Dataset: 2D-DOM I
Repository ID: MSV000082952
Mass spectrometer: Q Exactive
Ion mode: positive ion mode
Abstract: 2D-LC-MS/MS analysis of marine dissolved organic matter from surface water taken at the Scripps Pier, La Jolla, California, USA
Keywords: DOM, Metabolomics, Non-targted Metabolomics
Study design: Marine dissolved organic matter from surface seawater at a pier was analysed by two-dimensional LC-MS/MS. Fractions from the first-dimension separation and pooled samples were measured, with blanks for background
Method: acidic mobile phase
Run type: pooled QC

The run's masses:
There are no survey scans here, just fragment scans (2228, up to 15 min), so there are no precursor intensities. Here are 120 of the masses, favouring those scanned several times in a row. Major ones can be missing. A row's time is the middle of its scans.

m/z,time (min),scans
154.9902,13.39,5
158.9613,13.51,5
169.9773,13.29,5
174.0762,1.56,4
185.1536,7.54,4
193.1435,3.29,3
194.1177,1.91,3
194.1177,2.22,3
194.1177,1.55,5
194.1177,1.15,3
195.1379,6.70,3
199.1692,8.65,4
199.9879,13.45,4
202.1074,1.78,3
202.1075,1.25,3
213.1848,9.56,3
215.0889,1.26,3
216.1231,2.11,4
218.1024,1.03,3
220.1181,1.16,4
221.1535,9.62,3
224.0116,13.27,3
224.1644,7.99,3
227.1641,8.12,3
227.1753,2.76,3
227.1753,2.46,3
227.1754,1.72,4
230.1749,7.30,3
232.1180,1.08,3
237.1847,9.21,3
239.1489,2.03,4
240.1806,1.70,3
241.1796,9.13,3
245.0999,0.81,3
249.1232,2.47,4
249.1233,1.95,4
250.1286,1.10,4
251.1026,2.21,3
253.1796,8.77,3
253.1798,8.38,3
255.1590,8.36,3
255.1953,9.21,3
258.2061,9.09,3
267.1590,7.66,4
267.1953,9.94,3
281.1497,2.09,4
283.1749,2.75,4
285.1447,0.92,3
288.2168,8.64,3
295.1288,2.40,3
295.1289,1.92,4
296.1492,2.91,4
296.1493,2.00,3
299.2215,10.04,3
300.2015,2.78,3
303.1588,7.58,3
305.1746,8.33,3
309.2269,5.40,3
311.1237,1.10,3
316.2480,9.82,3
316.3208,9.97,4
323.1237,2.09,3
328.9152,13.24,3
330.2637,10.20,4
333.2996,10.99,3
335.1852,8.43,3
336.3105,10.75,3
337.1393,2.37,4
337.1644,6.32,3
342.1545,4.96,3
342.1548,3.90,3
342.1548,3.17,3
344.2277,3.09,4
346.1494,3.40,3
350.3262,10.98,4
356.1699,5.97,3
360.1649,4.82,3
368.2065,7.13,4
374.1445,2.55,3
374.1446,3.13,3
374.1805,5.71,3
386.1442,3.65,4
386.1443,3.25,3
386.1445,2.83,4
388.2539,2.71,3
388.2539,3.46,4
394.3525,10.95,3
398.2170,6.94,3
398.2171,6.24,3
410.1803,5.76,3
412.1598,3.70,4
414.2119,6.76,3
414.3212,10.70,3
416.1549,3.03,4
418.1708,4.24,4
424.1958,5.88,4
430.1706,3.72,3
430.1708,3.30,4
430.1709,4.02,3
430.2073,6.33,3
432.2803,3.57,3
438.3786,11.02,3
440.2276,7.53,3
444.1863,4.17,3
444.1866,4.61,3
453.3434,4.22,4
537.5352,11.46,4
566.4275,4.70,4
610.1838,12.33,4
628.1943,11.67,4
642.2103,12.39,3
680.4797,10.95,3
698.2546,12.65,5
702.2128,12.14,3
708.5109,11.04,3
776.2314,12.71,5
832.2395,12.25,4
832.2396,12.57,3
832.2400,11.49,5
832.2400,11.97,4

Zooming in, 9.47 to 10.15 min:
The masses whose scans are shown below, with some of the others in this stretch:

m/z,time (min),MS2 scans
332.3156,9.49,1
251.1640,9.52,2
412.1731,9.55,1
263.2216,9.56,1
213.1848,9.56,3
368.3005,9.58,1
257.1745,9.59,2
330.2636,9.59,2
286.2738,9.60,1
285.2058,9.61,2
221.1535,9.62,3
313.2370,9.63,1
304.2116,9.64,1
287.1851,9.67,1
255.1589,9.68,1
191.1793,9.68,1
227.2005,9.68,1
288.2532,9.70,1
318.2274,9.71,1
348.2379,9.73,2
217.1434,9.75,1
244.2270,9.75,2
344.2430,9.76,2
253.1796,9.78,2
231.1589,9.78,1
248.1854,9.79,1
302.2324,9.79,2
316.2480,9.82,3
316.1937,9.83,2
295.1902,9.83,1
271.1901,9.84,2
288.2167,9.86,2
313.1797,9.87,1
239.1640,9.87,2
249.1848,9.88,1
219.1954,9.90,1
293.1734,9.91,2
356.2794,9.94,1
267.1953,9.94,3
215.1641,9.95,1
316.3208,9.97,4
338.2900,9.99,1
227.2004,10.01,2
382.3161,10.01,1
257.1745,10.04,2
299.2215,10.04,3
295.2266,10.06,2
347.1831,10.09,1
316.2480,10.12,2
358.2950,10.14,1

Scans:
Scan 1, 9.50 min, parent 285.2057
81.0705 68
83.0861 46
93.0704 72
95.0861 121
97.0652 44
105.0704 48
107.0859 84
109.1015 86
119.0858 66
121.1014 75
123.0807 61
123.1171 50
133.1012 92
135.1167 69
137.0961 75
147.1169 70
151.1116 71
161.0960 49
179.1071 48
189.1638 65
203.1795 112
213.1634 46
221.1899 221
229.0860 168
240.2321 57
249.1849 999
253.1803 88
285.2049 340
Composition C16H29O4+; not identified further.
Assigned peaks:
81.0705 C6H9+
83.0861 C6H11+
93.0704 C7H9+
95.0861 C7H11+
97.0652 C6H9O+
105.0704 C8H9+
107.0859 C8H11+
109.1015 C8H13+
119.0858 C9H11+
121.1014 C9H13+
123.0807 C8H11O+
123.1171 C9H15+
133.1012 C10H13+
135.1167 C10H15+
137.0961 C9H13O+
147.1169 C11H15+
151.1116 C10H15O+
189.1638 C14H21+
203.1795 C15H23+
213.1634 C16H21+
221.1899 C15H25O+
249.1849 C16H25O2+
253.1803 C15H25O3+
285.2049 C16H29O4+ precursor

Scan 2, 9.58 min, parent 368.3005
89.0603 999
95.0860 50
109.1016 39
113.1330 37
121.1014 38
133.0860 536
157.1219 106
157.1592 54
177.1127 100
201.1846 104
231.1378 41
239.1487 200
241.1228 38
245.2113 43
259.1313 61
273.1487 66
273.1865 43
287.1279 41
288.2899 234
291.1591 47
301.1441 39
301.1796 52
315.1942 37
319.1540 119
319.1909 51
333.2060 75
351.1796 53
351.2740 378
Composition C18H42NO6+; not identified further. Class: Organooxygen compounds.
Assigned peaks:
89.0603 C4H9O2+
95.0860 C7H11+
133.0860 C6H13O3+
157.1219 C9H17O2+
157.1592 C10H21O+
177.1127 C8H17O4+
201.1846 C12H25O2+
239.1487 C10H23O6+
288.2899 C17H38NO2+
351.2740 C18H39O6+

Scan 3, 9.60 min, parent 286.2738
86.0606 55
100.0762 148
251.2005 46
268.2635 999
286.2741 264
C17H36NO2+; most likely C17H35NO2 as [M+H]+. No structure assigned.
Assigned peaks:
86.0606 C4H8NO+
100.0762 C5H10NO+
268.2635 C17H34NO+
286.2741 C17H36NO2+ precursor

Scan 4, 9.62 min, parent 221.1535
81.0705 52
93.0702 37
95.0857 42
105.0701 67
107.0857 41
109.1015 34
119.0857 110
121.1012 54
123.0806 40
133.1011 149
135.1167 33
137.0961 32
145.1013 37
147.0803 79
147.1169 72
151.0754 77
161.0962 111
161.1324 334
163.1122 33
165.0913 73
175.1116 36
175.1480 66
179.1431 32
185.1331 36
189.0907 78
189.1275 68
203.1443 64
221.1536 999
Composition C14H21O2+; not identified further.
Assigned peaks:
81.0705 C6H9+
93.0702 C7H9+
95.0857 C7H11+
105.0701 C8H9+
107.0857 C8H11+
109.1015 C8H13+
119.0857 C9H11+
121.1012 C9H13+
123.0806 C8H11O+
133.1011 C10H13+
135.1167 C10H15+
137.0961 C9H13O+
145.1013 C11H13+
147.0803 C10H11O+
147.1169 C11H15+
151.0754 C9H11O2+
161.0962 C11H13O+
161.1324 C12H17+
163.1122 C11H15O+
165.0913 C10H13O2+
175.1116 C12H15O+
175.1480 C13H19+
179.1431 C12H19O+
185.1331 C14H17+
189.1275 C13H17O+
203.1443 C14H19O+
221.1536 C14H21O2+ precursor

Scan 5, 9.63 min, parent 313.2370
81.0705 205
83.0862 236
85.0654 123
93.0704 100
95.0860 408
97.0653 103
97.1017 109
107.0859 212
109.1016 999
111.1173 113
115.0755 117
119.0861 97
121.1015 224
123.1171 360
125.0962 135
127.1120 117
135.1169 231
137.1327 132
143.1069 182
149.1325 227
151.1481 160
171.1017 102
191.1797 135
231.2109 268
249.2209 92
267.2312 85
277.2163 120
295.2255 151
Level 3: related to the [M+H]+ ion of Nephrosteranic acid, CCCCCCCCCCCC1OC(=O)C(C)C1C(=O)O, with +CH2 (+14.0157 Da). 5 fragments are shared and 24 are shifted. So [M+H]+ of C18H32O4. The scaffold is a hypothesis.
Assigned peaks:
81.0705 C6H9+
83.0862 C6H11+
93.0704 C7H9+
95.0860 C7H11+
97.0653 C6H9O+
97.1017 C7H13+
107.0859 C8H11+
109.1016 C8H13+
111.1173 C8H15+
119.0861 C9H11+
121.1015 C9H13+
123.1171 C9H15+
125.0962 C8H13O+
135.1169 C10H15+
137.1327 C10H17+
149.1325 C11H17+
151.1481 C11H19+
191.1797 C14H23+
231.2109 C17H27+
277.2163 C18H29O2+

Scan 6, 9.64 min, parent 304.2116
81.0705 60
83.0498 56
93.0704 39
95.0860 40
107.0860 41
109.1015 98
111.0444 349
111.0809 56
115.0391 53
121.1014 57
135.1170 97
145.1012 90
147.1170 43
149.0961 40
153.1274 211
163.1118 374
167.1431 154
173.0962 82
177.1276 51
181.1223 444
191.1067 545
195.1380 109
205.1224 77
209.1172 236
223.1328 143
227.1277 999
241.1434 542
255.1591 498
C15H30NO5+; most likely C15H26O5 as [M+NH4]+. No structure assigned.
Assigned peaks:
81.0705 C6H9+
83.0498 C5H7O+
95.0860 C7H11+
107.0860 C8H11+
109.1015 C8H13+
111.0444 C6H7O2+
111.0809 C7H11O+
115.0391 C5H7O3+
121.1014 C9H13+
135.1170 C10H15+
145.1012 C11H13+
147.1170 C11H15+
153.1274 C10H17O+
163.1118 C11H15O+
167.1431 C11H19O+
173.0962 C12H13O+
177.1276 C12H17O+
191.1067 C12H15O2+
195.1380 C12H19O2+
205.1224 C13H17O2+
209.1172 C12H17O3+
223.1328 C13H19O3+
227.1277 C12H19O4+
241.1434 C13H21O4+
255.1591 C14H23O4+

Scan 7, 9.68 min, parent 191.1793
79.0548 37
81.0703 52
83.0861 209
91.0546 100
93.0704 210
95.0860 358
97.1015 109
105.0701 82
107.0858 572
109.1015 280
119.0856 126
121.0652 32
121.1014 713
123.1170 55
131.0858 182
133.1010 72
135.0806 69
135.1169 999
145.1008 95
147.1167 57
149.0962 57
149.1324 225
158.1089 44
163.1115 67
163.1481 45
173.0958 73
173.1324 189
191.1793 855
Composition C14H23+; not identified further.
Assigned peaks:
81.0703 C6H9+
83.0861 C6H11+
91.0546 C7H7+
93.0704 C7H9+
95.0860 C7H11+
97.1015 C7H13+
105.0701 C8H9+
107.0858 C8H11+
109.1015 C8H13+
119.0856 C9H11+
121.1014 C9H13+
123.1170 C9H15+
133.1010 C10H13+
135.1169 C10H15+
147.1167 C11H15+
149.1324 C11H17+
163.1481 C12H19+
191.1793 C14H23+ precursor

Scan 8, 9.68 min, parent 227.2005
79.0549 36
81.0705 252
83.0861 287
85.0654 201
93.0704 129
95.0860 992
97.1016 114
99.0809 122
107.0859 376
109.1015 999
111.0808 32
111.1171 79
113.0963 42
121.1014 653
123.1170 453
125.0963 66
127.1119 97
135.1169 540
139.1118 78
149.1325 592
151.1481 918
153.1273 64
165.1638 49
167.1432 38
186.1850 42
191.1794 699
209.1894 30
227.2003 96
Composition C14H27O2+; not identified further.
Assigned peaks:
81.0705 C6H9+
83.0861 C6H11+
85.0654 C5H9O+
93.0704 C7H9+
95.0860 C7H11+
97.1016 C7H13+
99.0809 C6H11O+
107.0859 C8H11+
109.1015 C8H13+
111.1171 C8H15+
113.0963 C7H13O+
121.1014 C9H13+
123.1170 C9H15+
125.0963 C8H13O+
127.1119 C8H15O+
139.1118 C9H15O+
149.1325 C11H17+
151.1481 C11H19+
153.1273 C10H17O+
165.1638 C12H21+
191.1794 C14H23+
227.2003 C14H27O2+ precursor

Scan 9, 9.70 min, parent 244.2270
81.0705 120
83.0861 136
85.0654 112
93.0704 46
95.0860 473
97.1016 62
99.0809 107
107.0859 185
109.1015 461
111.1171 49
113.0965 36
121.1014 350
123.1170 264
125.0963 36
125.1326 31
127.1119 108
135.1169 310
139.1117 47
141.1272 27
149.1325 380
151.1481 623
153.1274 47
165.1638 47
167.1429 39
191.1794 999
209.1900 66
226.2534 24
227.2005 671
Composition C14H30NO2+; not identified further.
Assigned peaks:
81.0705 C6H9+
83.0861 C6H11+
85.0654 C5H9O+
93.0704 C7H9+
95.0860 C7H11+
97.1016 C7H13+
99.0809 C6H11O+
107.0859 C8H11+
109.1015 C8H13+
111.1171 C8H15+
121.1014 C9H13+
123.1170 C9H15+
127.1119 C8H15O+
149.1325 C11H17+
151.1481 C11H19+
165.1638 C12H21+
191.1794 C14H23+
209.1900 C14H25O+
227.2005 C14H27O2+

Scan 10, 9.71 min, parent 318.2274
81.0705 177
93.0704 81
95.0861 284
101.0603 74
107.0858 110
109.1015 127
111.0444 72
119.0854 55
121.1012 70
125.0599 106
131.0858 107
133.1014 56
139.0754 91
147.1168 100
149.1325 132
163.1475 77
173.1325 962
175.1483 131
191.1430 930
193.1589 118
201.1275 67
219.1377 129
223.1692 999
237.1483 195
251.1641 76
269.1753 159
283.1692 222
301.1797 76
C16H32NO5+; most likely C16H28O5 as [M+NH4]+. No structure assigned.
Assigned peaks:
81.0705 C6H9+
93.0704 C7H9+
95.0861 C7H11+
101.0603 C5H9O2+
107.0858 C8H11+
109.1015 C8H13+
111.0444 C6H7O2+
119.0854 C9H11+
121.1012 C9H13+
125.0599 C7H9O2+
131.0858 C10H11+
133.1014 C10H13+
139.0754 C8H11O2+
147.1168 C11H15+
149.1325 C11H17+
173.1325 C13H17+
175.1483 C13H19+
191.1430 C13H19O+
193.1589 C13H21O+
201.1275 C14H17O+
219.1377 C14H19O2+
223.1692 C14H23O2+
237.1483 C14H21O3+
251.1641 C15H23O3+
269.1753 C15H25O4+

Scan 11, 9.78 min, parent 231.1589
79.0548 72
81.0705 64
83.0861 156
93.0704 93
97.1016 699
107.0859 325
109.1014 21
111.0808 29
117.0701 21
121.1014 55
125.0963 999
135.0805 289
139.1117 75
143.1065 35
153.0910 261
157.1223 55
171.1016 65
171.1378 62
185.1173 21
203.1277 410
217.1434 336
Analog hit: Azelaic acid | O=C(O)CCCCCCCC(=O)O | [M+H]+ | delta +42.0470 | +C3H6. (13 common, 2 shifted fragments) So [M+H]+ of C12H22O4. The scaffold is a hypothesis.
Assigned peaks:
79.0548 C6H7+
81.0705 C6H9+
83.0861 C6H11+
93.0704 C7H9+
97.1016 C7H13+
107.0859 C8H11+
109.1014 C8H13+
111.0808 C7H11O+
117.0701 C9H9+
121.1014 C9H13+
125.0963 C8H13O+
135.0805 C9H11O+
143.1065 C8H15O2+
153.0910 C9H13O2+
171.1016 C9H15O3+

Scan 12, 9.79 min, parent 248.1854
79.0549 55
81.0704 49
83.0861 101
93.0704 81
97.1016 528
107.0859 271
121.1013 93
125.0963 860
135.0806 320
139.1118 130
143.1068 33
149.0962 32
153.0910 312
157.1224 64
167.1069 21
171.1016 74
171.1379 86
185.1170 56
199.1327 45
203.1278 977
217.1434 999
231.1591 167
Elutes with scan 11, and together they fit one molecule, C12H22O4, as [M+H]+ there and [M+NH4]+ here. Tentatively 9-O-ethyl 1-O-methyl nonanedioate, CCOC(=O)CCCCCCCC(=O)OC or a related isomer (C12H22O4, [M+NH4]+). Class: Fatty Acyls.
Candidates for C12H22O4 [M+NH4]+, with the chance of each:
22% 9-O-ethyl 1-O-methyl nonanedioate, CCOC(=O)CCCCCCCC(=O)OC
5% 10-ethoxy-10-oxodecanoic acid, CCOC(=O)CCCCCCCCC(=O)O
73% other
Assigned peaks:
79.0549 C6H7+
81.0704 C6H9+
83.0861 C6H11+
93.0704 C7H9+
97.1016 C7H13+
107.0859 C8H11+
121.1013 C9H13+
125.0963 C8H13O+
135.0806 C9H11O+
139.1118 C9H15O+
153.0910 C9H13O2+
157.1224 C9H17O2+
171.1016 C9H15O3+
171.1379 C10H19O2+
185.1170 C10H17O3+
199.1327 C11H19O3+
203.1278 C10H19O4+
217.1434 C11H21O4+
231.1591 C12H23O4+

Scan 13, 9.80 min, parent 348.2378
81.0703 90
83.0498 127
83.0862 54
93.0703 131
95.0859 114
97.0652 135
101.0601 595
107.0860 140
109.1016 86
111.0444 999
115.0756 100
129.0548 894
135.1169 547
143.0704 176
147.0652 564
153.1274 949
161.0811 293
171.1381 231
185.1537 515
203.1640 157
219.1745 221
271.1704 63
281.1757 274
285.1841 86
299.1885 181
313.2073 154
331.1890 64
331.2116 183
C17H34NO6+; most likely C17H30O6 as [M+NH4]+. No structure assigned. Class: Fatty Acyls.
Assigned peaks:
81.0703 C6H9+
83.0498 C5H7O+
83.0862 C6H11+
93.0703 C7H9+
95.0859 C7H11+
97.0652 C6H9O+
101.0601 C5H9O2+
107.0860 C8H11+
109.1016 C8H13+
111.0444 C6H7O2+
115.0756 C6H11O2+
129.0548 C6H9O3+
135.1169 C10H15+
143.0704 C7H11O3+
147.0652 C6H11O4+
153.1274 C10H17O+
161.0811 C7H13O4+
171.1381 C10H19O2+
185.1537 C11H21O2+
203.1640 C11H23O3+
219.1745 C15H23O+
281.1757 C16H25O4+
331.2116 C17H31O6+

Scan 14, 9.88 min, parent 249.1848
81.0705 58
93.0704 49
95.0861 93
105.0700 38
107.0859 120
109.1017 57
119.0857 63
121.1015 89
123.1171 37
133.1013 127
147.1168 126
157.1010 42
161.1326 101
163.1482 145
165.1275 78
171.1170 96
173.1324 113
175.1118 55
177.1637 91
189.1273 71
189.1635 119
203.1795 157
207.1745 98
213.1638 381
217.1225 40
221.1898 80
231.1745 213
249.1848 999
Composition C16H25O2+; not identified further.
Assigned peaks:
81.0705 C6H9+
93.0704 C7H9+
95.0861 C7H11+
105.0700 C8H9+
107.0859 C8H11+
109.1017 C8H13+
119.0857 C9H11+
121.1015 C9H13+
123.1171 C9H15+
133.1013 C10H13+
147.1168 C11H15+
161.1326 C12H17+
163.1482 C12H19+
165.1275 C11H17O+
171.1170 C13H15+
173.1324 C13H17+
175.1118 C12H15O+
177.1637 C13H21+
189.1273 C13H17O+
189.1635 C14H21+
203.1795 C15H23+
207.1745 C14H23O+
213.1638 C16H21+
221.1898 C15H25O+
231.1745 C16H23O+
249.1848 C16H25O2+ precursor

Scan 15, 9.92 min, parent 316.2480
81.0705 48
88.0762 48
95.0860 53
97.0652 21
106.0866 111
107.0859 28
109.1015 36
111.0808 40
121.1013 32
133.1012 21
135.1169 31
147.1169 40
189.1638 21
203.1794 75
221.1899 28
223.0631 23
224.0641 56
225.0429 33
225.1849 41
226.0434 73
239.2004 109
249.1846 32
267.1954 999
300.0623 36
Composition C17H34NO4+; not identified further.
Assigned peaks:
81.0705 C6H9+
95.0860 C7H11+
111.0808 C7H11O+
147.1169 C11H15+
203.1794 C15H23+
225.1849 C14H25O2+
239.2004 C15H27O2+
267.1954 C16H27O3+

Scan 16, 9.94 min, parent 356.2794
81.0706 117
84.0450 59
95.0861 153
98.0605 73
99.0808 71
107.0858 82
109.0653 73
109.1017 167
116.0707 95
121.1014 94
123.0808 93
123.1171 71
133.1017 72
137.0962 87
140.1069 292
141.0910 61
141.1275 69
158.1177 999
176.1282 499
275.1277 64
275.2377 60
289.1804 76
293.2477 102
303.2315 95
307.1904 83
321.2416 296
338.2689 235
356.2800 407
Composition C20H38NO4+; not identified further.
Assigned peaks:
81.0706 C6H9+
95.0861 C7H11+
99.0808 C6H11O+
107.0858 C8H11+
109.0653 C7H9O+
109.1017 C8H13+
121.1014 C9H13+
123.0808 C8H11O+
123.1171 C9H15+
133.1017 C10H13+
137.0962 C9H13O+
141.0910 C8H13O2+
141.1275 C9H17O+
158.1177 C8H16NO2+
176.1282 C8H18NO3+
275.2377 C19H31O+
293.2477 C19H33O2+
303.2315 C20H31O2+
338.2689 C20H36NO3+
356.2800 C20H38NO4+ precursor

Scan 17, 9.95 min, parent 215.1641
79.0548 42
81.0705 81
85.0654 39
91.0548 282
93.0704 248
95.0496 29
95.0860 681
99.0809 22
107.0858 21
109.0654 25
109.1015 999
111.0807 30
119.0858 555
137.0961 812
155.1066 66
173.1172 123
Composition C12H23O3+; not identified further.
Assigned peaks:
79.0548 C6H7+
81.0705 C6H9+
91.0548 C7H7+
93.0704 C7H9+
95.0860 C7H11+
109.1015 C8H13+
119.0858 C9H11+
137.0961 C9H13O+
155.1066 C9H15O2+
173.1172 C9H17O3+

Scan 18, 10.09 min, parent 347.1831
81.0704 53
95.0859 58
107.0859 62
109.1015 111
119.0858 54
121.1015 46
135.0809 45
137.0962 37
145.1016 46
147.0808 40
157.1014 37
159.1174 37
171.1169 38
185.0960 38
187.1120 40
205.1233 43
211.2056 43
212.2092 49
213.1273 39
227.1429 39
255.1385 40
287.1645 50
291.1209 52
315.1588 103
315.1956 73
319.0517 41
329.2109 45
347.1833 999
Tentative composition C18H28NaO5+. Another ion of the same compound would help confirm this.
Assigned peaks:
81.0704 C6H9+
95.0859 C7H11+
107.0859 C8H11+
109.1015 C8H13+
119.0858 C9H11+
121.1015 C9H13+
135.0809 C9H11O+
137.0962 C9H13O+
145.1016 C11H13+
147.0808 C10H11O+
157.1014 C12H13+
159.1174 C12H15+
171.1169 C13H15+
185.0960 C13H13O+
187.1120 C13H15O+
205.1233 C13H17O2+
211.2056 C14H27O+
213.1273 C15H17O+
227.1429 C16H19O+
255.1385 C17H19O2+
287.1645 C18H23O3+
291.1209 C14H20NaO5+
347.1833 C18H28NaO5+ precursor

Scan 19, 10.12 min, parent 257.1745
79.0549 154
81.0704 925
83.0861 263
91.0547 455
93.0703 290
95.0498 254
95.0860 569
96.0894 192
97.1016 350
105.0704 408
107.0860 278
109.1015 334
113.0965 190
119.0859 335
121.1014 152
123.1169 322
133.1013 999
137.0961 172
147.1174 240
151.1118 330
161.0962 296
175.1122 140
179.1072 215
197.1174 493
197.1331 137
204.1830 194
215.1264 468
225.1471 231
C14H25O4+; most likely C14H24O4 as [M+H]+. No structure assigned.
Assigned peaks:
79.0549 C6H7+
81.0704 C6H9+
83.0861 C6H11+
91.0547 C7H7+
93.0703 C7H9+
95.0498 C6H7O+
95.0860 C7H11+
97.1016 C7H13+
105.0704 C8H9+
107.0860 C8H11+
109.1015 C8H13+
113.0965 C7H13O+
119.0859 C9H11+
121.1014 C9H13+
123.1169 C9H15+
133.1013 C10H13+
137.0961 C9H13O+
147.1174 C11H15+
151.1118 C10H15O+
161.0962 C11H13O+
175.1122 C12H15O+
179.1072 C11H15O2+
197.1174 C11H17O3+

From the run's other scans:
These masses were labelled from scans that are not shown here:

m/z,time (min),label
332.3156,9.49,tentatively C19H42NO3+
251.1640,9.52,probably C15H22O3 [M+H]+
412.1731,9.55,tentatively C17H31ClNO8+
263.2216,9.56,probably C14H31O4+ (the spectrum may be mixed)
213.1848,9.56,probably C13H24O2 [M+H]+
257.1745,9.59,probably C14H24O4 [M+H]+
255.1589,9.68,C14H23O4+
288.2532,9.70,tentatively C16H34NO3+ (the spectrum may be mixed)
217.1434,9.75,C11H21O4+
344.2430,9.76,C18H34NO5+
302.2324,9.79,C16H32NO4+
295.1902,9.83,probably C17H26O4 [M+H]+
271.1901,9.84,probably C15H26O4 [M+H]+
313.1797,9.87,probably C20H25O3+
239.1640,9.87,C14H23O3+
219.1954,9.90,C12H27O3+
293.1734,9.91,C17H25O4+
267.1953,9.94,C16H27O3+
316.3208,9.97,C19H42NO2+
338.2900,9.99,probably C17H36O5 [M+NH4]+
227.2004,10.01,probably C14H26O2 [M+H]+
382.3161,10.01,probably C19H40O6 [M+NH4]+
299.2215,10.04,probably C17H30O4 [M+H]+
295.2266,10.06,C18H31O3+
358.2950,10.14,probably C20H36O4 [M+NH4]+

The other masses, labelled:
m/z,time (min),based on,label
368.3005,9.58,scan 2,C18H42NO6+
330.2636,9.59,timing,probably [M+NH4]+ of the molecule that gives 313.2370 (C18H32O4)
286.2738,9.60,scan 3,probably C17H35NO2 [M+H]+
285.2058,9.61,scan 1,C16H29O4+
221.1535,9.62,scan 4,C14H21O2+
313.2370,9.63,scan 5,probably C18H32O4 [M+H]+
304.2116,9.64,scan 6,probably C15H26O5 [M+NH4]+
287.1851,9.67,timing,probably [M+H]+ of the molecule that gives 304.2116 (C15H26O5)
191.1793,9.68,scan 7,C14H23+
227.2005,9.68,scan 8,C14H27O2+
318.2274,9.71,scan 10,probably C16H28O5 [M+NH4]+
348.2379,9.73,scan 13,probably C17H30O6 [M+NH4]+
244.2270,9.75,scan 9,C14H30NO2+
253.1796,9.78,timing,probably [M+H-H2O]+ of the molecule that gives 271.1901 (C15H26O4)
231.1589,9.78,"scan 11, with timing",probably [M+H]+ of the molecule that gives 248.1854 (tentatively 9-O-ethyl 1-O-methyl nonanedioate or an isomer)
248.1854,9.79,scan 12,"tentatively 9-O-ethyl 1-O-methyl nonanedioate or an isomer, C12H22O4 [M+NH4]+"
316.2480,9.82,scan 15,"C17H34NO4+, in a PEG-type series, so probably a contaminant"
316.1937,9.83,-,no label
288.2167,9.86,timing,probably [M+NH4]+ of the molecule that gives 271.1901 (C15H26O4)
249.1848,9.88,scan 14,C16H25O2+
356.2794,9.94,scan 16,"C20H38NO4+, in a PEG-type series, so probably a contaminant"
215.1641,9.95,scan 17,C12H23O3+
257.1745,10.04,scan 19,probably C14H24O4 [M+H]+
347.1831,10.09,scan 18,tentatively C18H28NaO5+
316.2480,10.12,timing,probably [M+NH4]+ of the molecule that gives 299.2215 (C17H30O4)

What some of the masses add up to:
- At 9.63 min, 2 masses probably come from one molecule, C18H32O4: 313.2370 [M+H]+ and 330.2636 [M+NH4]+.
- At 9.64 min, 2 masses probably come from one molecule, C15H26O5: 304.2116 [M+NH4]+ and 287.1851 [M+H]+.
- At 9.79 min, 2 masses probably come from one molecule, tentatively 9-O-ethyl 1-O-methyl nonanedioate or an isomer (C12H22O4): 248.1854 [M+NH4]+ and 231.1589 [M+H]+.
- At 9.84 min, 3 masses probably come from one molecule, C15H26O4: 271.1901 [M+H]+, 288.2167 [M+NH4]+ and 253.1796 [M+H-H2O]+.
- At 10.04 min, 2 masses probably come from one molecule, C17H30O4: 299.2215 [M+H]+ and 316.2480 [M+NH4]+.